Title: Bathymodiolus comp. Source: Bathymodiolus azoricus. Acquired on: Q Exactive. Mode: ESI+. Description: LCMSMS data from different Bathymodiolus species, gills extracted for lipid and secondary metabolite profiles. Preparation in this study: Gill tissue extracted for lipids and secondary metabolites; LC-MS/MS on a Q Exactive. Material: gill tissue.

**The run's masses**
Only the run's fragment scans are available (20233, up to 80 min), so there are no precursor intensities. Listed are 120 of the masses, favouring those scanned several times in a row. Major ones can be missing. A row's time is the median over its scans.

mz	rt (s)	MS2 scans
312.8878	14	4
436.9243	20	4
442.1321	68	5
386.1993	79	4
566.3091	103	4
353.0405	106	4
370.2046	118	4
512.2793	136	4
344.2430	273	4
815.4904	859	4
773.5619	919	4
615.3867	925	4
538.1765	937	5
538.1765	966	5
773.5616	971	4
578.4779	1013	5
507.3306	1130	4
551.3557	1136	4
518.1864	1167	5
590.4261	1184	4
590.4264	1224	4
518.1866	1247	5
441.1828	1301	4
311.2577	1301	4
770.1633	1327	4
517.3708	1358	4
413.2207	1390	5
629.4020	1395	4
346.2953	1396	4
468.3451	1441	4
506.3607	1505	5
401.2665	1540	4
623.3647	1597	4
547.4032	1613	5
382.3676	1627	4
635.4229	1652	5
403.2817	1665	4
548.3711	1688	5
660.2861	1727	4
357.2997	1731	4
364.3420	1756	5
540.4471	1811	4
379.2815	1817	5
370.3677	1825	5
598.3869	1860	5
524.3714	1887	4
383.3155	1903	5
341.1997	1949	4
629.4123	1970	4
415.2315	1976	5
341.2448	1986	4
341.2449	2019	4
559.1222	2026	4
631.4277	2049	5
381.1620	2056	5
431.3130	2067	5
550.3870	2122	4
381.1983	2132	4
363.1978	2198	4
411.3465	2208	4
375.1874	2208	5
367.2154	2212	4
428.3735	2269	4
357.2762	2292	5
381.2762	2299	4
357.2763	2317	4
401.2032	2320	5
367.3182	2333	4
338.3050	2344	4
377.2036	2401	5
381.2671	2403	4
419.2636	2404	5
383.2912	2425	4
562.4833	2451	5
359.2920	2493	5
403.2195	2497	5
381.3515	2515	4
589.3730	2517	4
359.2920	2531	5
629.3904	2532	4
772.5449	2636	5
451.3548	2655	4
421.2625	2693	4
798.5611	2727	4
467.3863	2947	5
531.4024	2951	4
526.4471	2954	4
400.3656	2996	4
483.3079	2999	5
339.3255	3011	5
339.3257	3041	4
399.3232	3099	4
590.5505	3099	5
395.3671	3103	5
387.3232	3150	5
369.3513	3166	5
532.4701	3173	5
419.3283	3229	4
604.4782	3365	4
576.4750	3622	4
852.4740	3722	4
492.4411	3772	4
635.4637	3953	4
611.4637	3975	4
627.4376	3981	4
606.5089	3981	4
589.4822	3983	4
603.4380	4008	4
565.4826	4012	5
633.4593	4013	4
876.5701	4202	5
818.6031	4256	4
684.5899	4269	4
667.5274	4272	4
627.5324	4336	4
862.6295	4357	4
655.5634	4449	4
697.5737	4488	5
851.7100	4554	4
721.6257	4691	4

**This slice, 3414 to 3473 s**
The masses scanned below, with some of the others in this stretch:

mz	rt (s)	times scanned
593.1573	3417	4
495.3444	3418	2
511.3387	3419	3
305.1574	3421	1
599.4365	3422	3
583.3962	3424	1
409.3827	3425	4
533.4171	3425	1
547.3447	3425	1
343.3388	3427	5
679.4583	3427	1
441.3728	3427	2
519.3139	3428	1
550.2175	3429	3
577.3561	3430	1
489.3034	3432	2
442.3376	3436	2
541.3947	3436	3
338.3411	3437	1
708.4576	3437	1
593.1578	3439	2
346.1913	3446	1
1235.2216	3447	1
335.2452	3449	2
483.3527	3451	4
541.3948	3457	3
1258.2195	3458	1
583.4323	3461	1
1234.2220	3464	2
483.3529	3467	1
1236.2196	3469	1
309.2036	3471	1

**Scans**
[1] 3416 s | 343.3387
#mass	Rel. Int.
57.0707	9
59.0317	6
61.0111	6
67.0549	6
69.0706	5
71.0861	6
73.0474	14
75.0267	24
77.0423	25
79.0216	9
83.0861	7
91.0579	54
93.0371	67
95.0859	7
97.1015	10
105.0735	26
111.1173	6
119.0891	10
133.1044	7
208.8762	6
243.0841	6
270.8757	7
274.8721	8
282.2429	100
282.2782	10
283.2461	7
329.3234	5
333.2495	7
Low-mass fragments fit 111.1173 C8H15+, 97.1015 C7H13+, 95.0859 C7H11+, 83.0861 C6H11+, 71.0861 C5H11+, 69.0706 C5H9+, 67.0549 C5H7+. No confident formula. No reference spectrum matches.

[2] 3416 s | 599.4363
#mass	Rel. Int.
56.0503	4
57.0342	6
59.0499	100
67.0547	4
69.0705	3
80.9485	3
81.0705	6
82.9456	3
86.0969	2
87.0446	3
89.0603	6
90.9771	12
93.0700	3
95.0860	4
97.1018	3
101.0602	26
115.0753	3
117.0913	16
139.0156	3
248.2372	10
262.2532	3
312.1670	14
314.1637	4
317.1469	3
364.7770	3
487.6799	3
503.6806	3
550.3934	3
[M+H]+ of C30H62O11; a weak lead is CC(O)COC(C)COC(C)COC(C)COC(C)COCC(C)OCC(C)OCC(C)OCC(C)OCC(C)O or something close to it. Likely class: Organooxygen compounds.
Peak formulas, by exact mass:
117.0913 C6H13O2+
101.0602 C5H9O2+
95.0860 C7H11+
89.0603 C4H9O2+
81.0705 C6H9+
67.0547 C5H7+
59.0499 C3H7O+
57.0342 C3H5O+

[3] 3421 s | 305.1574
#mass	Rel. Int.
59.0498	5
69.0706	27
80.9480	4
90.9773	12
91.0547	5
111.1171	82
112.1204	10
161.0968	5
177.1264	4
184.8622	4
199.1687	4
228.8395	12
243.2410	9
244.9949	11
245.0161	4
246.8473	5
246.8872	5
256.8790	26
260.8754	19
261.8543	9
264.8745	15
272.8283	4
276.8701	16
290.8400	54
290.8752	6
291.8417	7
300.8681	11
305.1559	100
Low-mass fragments fit 111.1171 C8H15+, 91.0547 C7H7+, 69.0706 C5H9+, 59.0498 C3H7O+. No confident formula. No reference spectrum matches.

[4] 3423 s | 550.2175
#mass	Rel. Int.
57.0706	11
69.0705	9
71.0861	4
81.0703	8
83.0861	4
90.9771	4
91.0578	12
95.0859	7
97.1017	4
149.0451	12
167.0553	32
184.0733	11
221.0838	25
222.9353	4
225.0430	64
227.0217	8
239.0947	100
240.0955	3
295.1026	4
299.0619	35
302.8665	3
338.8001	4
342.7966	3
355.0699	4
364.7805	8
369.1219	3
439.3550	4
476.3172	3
Likely siloxane background ion.

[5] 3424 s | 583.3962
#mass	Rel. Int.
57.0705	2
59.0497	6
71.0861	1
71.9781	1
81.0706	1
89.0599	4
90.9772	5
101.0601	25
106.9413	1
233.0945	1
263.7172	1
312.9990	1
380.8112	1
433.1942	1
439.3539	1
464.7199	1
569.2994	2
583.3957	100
Low-mass fragments fit 101.0601 C5H9O2+, 89.0599 C4H9O2+, 71.0861 C5H11+, 59.0497 C3H7O+, 57.0705 C4H9+. Commonly read as 89.0599 (polyethylene glycol unit), though other structures fit. No confident formula. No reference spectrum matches.

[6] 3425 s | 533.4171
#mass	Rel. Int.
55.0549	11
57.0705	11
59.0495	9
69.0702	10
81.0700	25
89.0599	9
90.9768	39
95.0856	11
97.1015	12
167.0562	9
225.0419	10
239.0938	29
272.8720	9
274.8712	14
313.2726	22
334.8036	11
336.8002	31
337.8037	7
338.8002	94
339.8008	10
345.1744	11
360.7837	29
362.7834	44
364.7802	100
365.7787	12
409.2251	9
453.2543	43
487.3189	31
The ion is C31H58NaO5+.

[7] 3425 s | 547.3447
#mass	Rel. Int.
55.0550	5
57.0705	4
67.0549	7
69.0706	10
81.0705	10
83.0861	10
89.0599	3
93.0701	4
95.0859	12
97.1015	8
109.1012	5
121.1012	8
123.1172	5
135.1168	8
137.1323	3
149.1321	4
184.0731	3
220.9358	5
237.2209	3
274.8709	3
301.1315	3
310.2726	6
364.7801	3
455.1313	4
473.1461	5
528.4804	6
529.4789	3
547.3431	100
Low-mass fragments fit 137.1323 C10H17+, 135.1168 C10H15+, 123.1172 C9H15+, 121.1012 C9H13+, 109.1012 C8H13+, 97.1015 C7H13+, 95.0859 C7H11+, 93.0701 C7H9+, 89.0599 C4H9O2+, 83.0861 C6H11+, 81.0705 C6H9+, 69.0706 C5H9+, 67.0549 C5H7+, 57.0705 C4H9+. Commonly read as 89.0599 (polyethylene glycol unit), though other structures fit. No confident formula. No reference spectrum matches.

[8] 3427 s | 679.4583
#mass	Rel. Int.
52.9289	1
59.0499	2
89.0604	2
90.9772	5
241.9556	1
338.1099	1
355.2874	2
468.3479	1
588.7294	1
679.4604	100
Low-mass fragments fit 89.0604 C4H9O2+, 59.0499 C3H7O+. Commonly read as 89.0604 (polyethylene glycol unit), though other structures fit. No confident formula. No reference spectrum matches.

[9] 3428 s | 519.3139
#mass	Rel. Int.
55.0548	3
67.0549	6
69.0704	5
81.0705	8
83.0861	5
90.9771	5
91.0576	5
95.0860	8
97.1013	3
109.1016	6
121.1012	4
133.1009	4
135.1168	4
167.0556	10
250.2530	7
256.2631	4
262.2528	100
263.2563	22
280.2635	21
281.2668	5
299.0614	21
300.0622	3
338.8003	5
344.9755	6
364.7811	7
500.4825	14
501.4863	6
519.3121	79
Likely siloxane background ion. A better scan would help confirm this.

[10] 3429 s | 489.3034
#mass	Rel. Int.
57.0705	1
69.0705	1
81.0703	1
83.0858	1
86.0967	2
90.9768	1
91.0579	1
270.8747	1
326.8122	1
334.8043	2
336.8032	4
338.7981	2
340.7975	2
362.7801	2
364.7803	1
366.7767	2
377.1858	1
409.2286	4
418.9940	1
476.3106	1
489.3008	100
Low-mass fragments fit 86.0967 C5H12N+, 83.0858 C6H11+, 81.0703 C6H9+, 69.0705 C5H9+, 57.0705 C4H9+. Commonly read as 86.0967 (leucine or isoleucine immonium), though other structures fit. No confident formula. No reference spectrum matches.

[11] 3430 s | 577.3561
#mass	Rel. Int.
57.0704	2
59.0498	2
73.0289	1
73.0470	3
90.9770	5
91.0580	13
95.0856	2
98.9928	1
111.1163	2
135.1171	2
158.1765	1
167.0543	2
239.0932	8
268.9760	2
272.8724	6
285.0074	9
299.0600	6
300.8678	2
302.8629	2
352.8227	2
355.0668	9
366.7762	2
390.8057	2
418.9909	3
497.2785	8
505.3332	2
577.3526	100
Likely siloxane background ion.

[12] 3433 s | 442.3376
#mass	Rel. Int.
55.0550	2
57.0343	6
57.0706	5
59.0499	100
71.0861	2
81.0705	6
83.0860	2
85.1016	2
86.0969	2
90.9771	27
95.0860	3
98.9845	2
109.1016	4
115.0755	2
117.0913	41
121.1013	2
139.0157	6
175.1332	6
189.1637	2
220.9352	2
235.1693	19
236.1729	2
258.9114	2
Likely PPG (7), CC(O)COC(C)COC(C)COC(C)COC(C)COC(C)COC(C)CO or a close isomer (C21H44O8, [M+NH4]+).
Ranked candidates for C21H44O8 [M+NH4]+:
PPG (7), CC(O)COC(C)COC(C)COC(C)COC(C)COC(C)COC(C)CO, p=33%
CC(O)COCC(C)OCC(C)OCC(C)OCC(C)OCC(C)OCC(C)O, p=6%
something else, p=61%
Peak formulas, by exact mass:
235.1693 C15H23O2+
175.1332 C9H19O3+
117.0913 C6H13O2+
109.1016 C8H13+
81.0705 C6H9+
59.0499 C3H7O+
57.0706 C4H9+
57.0343 C3H5O+

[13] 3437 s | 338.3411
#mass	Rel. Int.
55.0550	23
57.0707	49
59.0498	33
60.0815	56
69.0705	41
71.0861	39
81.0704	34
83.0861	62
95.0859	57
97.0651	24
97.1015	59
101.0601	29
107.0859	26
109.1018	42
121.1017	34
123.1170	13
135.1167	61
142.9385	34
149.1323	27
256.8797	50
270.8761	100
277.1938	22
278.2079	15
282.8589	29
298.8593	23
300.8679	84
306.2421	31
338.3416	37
The ion is C22H44NO+.
Peak formulas, by exact mass:
338.3416 precursor
149.1323 C11H17+
135.1167 C10H15+
123.1170 C9H15+
121.1017 C9H13+
109.1018 C8H13+
107.0859 C8H11+
97.1015 C7H13+
97.0651 C6H9O+
95.0859 C7H11+
83.0861 C6H11+
81.0704 C6H9+
71.0861 C5H11+
69.0705 C5H9+
60.0815 C3H10N+
59.0498 C3H7O+
57.0707 C4H9+
55.0550 C4H7+

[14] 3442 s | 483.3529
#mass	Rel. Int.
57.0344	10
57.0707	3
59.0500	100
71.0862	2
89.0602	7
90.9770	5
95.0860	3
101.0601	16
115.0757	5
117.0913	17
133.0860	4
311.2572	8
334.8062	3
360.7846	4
Likely PPG (8), CC(O)COC(C)COC(C)COC(C)COC(C)COC(C)COC(C)COC(C)CO or a close isomer (C24H50O9, [M+H]+).
Ranked candidates for C24H50O9 [M+H]+:
PPG (8), CC(O)COC(C)COC(C)COC(C)COC(C)COC(C)COC(C)COC(C)CO, p=21%
CC(O)COC(C)COC(C)COC(C)COCC(C)OCC(C)OCC(C)OCC(C)O, p=13%
something else, p=66%
Peak formulas, by exact mass:
117.0913 C6H13O2+
115.0757 C6H11O2+
101.0601 C5H9O2+
89.0602 C4H9O2+
59.0500 C3H7O+
57.0344 C3H5O+

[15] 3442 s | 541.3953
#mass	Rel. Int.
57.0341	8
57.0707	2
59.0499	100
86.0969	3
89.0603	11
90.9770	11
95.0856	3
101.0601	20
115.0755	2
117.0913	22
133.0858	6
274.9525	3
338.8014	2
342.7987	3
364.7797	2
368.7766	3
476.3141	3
Likely PPG (9), CC(O)COC(C)COC(C)COC(C)COC(C)COC(C)COC(C)COC(C)COC(C)CO or a close isomer (C27H56O10, [M+H]+). Likely class: Organooxygen compounds.
Ranked candidates for C27H56O10 [M+H]+:
PPG (9), CC(O)COC(C)COC(C)COC(C)COC(C)COC(C)COC(C)COC(C)COC(C)CO, p=36%
something else, p=64%
Peak formulas, by exact mass:
133.0858 C6H13O3+
117.0913 C6H13O2+
101.0601 C5H9O2+
89.0603 C4H9O2+
59.0499 C3H7O+
57.0341 C3H5O+

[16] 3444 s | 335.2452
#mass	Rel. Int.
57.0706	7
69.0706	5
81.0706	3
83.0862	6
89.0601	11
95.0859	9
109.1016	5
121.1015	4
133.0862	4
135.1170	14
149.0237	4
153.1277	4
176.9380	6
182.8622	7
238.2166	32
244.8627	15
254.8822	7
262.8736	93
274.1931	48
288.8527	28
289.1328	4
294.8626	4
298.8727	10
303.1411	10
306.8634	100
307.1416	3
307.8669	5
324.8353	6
Low-mass fragments fit 135.1170 C10H15+, 109.1016 C8H13+, 95.0859 C7H11+, 89.0601 C4H9O2+, 83.0862 C6H11+, 69.0706 C5H9+, 57.0706 C4H9+. No confident formula. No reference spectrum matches.

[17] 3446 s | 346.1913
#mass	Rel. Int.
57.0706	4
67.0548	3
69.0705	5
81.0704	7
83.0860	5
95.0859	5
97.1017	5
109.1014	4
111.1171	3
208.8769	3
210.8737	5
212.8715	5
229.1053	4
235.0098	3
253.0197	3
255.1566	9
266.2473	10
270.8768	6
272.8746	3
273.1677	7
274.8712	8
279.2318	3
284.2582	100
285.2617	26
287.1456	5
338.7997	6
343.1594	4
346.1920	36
Low-mass fragments fit 83.0860 C6H11+, 81.0704 C6H9+, 69.0705 C5H9+. No confident formula. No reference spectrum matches.

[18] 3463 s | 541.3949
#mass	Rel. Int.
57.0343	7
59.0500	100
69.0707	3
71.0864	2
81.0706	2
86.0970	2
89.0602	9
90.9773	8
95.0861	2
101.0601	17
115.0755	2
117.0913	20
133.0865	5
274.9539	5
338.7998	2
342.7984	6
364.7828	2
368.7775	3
Likely PPG (9), CC(O)COC(C)COC(C)COC(C)COC(C)COC(C)COC(C)COC(C)COC(C)CO or a close isomer (C27H56O10, [M+H]+).
Ranked candidates for C27H56O10 [M+H]+:
PPG (9), CC(O)COC(C)COC(C)COC(C)COC(C)COC(C)COC(C)COC(C)COC(C)CO, p=36%
something else, p=64%
Peak formulas, by exact mass:
133.0865 C6H13O3+
117.0913 C6H13O2+
101.0601 C5H9O2+
89.0602 C4H9O2+
59.0500 C3H7O+
57.0343 C3H5O+

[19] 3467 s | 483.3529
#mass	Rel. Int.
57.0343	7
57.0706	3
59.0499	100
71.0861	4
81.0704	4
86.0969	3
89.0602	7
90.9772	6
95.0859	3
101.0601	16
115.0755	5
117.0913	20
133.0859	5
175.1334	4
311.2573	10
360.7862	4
Likely PPG (8), CC(O)COC(C)COC(C)COC(C)COC(C)COC(C)COC(C)COC(C)CO or a close isomer (C24H50O9, [M+H]+). Likely class: Organooxygen compounds.
Ranked candidates for C24H50O9 [M+H]+:
PPG (8), CC(O)COC(C)COC(C)COC(C)COC(C)COC(C)COC(C)COC(C)CO, p=21%
CC(O)COC(C)COC(C)COC(C)COCC(C)OCC(C)OCC(C)OCC(C)O, p=13%
something else, p=66%
Peak formulas, by exact mass:
175.1334 C9H19O3+
133.0859 C6H13O3+
117.0913 C6H13O2+
115.0755 C6H11O2+
101.0601 C5H9O2+
89.0602 C4H9O2+
71.0861 C5H11+
59.0499 C3H7O+
57.0343 C3H5O+

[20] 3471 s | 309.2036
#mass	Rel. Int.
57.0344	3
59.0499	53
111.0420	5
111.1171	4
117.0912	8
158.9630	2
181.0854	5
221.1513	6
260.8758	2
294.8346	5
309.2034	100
[M+Na]+ of C16H30O4; a weak lead is 2,2,4-Trimethyl-1,3-pentadienol diisobutyrate, CC(C)C(=O)OCC(C)(C)C(OC(=O)C(C)C)C(C)C or something close to it.
Ranked candidates for C16H30O4 [M+Na]+:
2,2,4-Trimethyl-1,3-pentadienol diisobutyrate, CC(C)C(=O)OCC(C)(C)C(OC(=O)C(C)C)C(C)C, p=30%
something else, p=70%
Peak formulas, by exact mass:
309.2034 precursor
221.1513 C12H22NaO2+
117.0912 C6H13O2+
111.1171 C8H15+
111.0420 C4H8NaO2+
59.0499 C3H7O+
57.0344 C3H5O+

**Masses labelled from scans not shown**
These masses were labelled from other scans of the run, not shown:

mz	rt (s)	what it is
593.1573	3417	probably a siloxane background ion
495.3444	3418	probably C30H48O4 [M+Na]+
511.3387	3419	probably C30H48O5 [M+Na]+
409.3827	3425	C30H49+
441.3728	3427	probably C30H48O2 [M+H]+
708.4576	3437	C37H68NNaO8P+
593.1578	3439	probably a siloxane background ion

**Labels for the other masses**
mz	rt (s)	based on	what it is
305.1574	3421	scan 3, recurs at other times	unknown (perhaps background, or a peak's tail)
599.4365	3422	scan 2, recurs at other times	tentatively CC(O)COC(C)COC(C)COC(C)COC(C)COCC(C)OCC(C)OCC(C)OCC(C)OCC(C)O or an isomer, C30H62O11 [M+H]+, usually a lab contaminant (perhaps background, or a peak's tail)
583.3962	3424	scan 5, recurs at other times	unknown (perhaps background, or a peak's tail)
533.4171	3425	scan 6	probably C31H58NaO5+
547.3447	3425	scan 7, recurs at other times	unknown (perhaps background, or a peak's tail)
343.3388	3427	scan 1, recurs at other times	unknown (perhaps background, or a peak's tail)
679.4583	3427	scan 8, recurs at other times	unknown (perhaps background, or a peak's tail)
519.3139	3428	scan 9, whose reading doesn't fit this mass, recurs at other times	unknown (perhaps background, or a peak's tail)
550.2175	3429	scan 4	probably a siloxane background ion
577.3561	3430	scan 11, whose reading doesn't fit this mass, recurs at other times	unknown (perhaps background, or a peak's tail)
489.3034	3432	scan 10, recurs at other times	unknown (perhaps background, or a peak's tail)
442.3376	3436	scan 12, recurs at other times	likely PPG (7) or an isomer, C21H44O8 [M+NH4]+, usually a lab contaminant (perhaps background, or a peak's tail)
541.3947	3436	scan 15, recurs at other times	likely PPG (9) or an isomer, C27H56O10 [M+H]+, usually a lab contaminant (perhaps background, or a peak's tail)
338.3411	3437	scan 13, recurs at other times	C22H44NO+ (perhaps background, or a peak's tail)
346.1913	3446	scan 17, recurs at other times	unknown (perhaps background, or a peak's tail)
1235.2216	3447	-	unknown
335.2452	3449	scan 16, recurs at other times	unknown (perhaps background, or a peak's tail)
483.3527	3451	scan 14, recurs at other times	likely PPG (8) or an isomer, C24H50O9 [M+H]+, usually a lab contaminant (perhaps background, or a peak's tail)
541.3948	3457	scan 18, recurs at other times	likely PPG (9) or an isomer, C27H56O10 [M+H]+, usually a lab contaminant (perhaps background, or a peak's tail)
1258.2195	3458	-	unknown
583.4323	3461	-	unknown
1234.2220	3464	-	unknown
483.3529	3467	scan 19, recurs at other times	likely PPG (8) or an isomer, C24H50O9 [M+H]+, usually a lab contaminant (perhaps background, or a peak's tail)
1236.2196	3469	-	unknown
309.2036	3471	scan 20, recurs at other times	tentatively 2,2,4-Trimethyl-1,3-pentadienol diisobutyrate or an isomer, C16H30O4 [M+Na]+, usually a lab contaminant (perhaps background, or a peak's tail)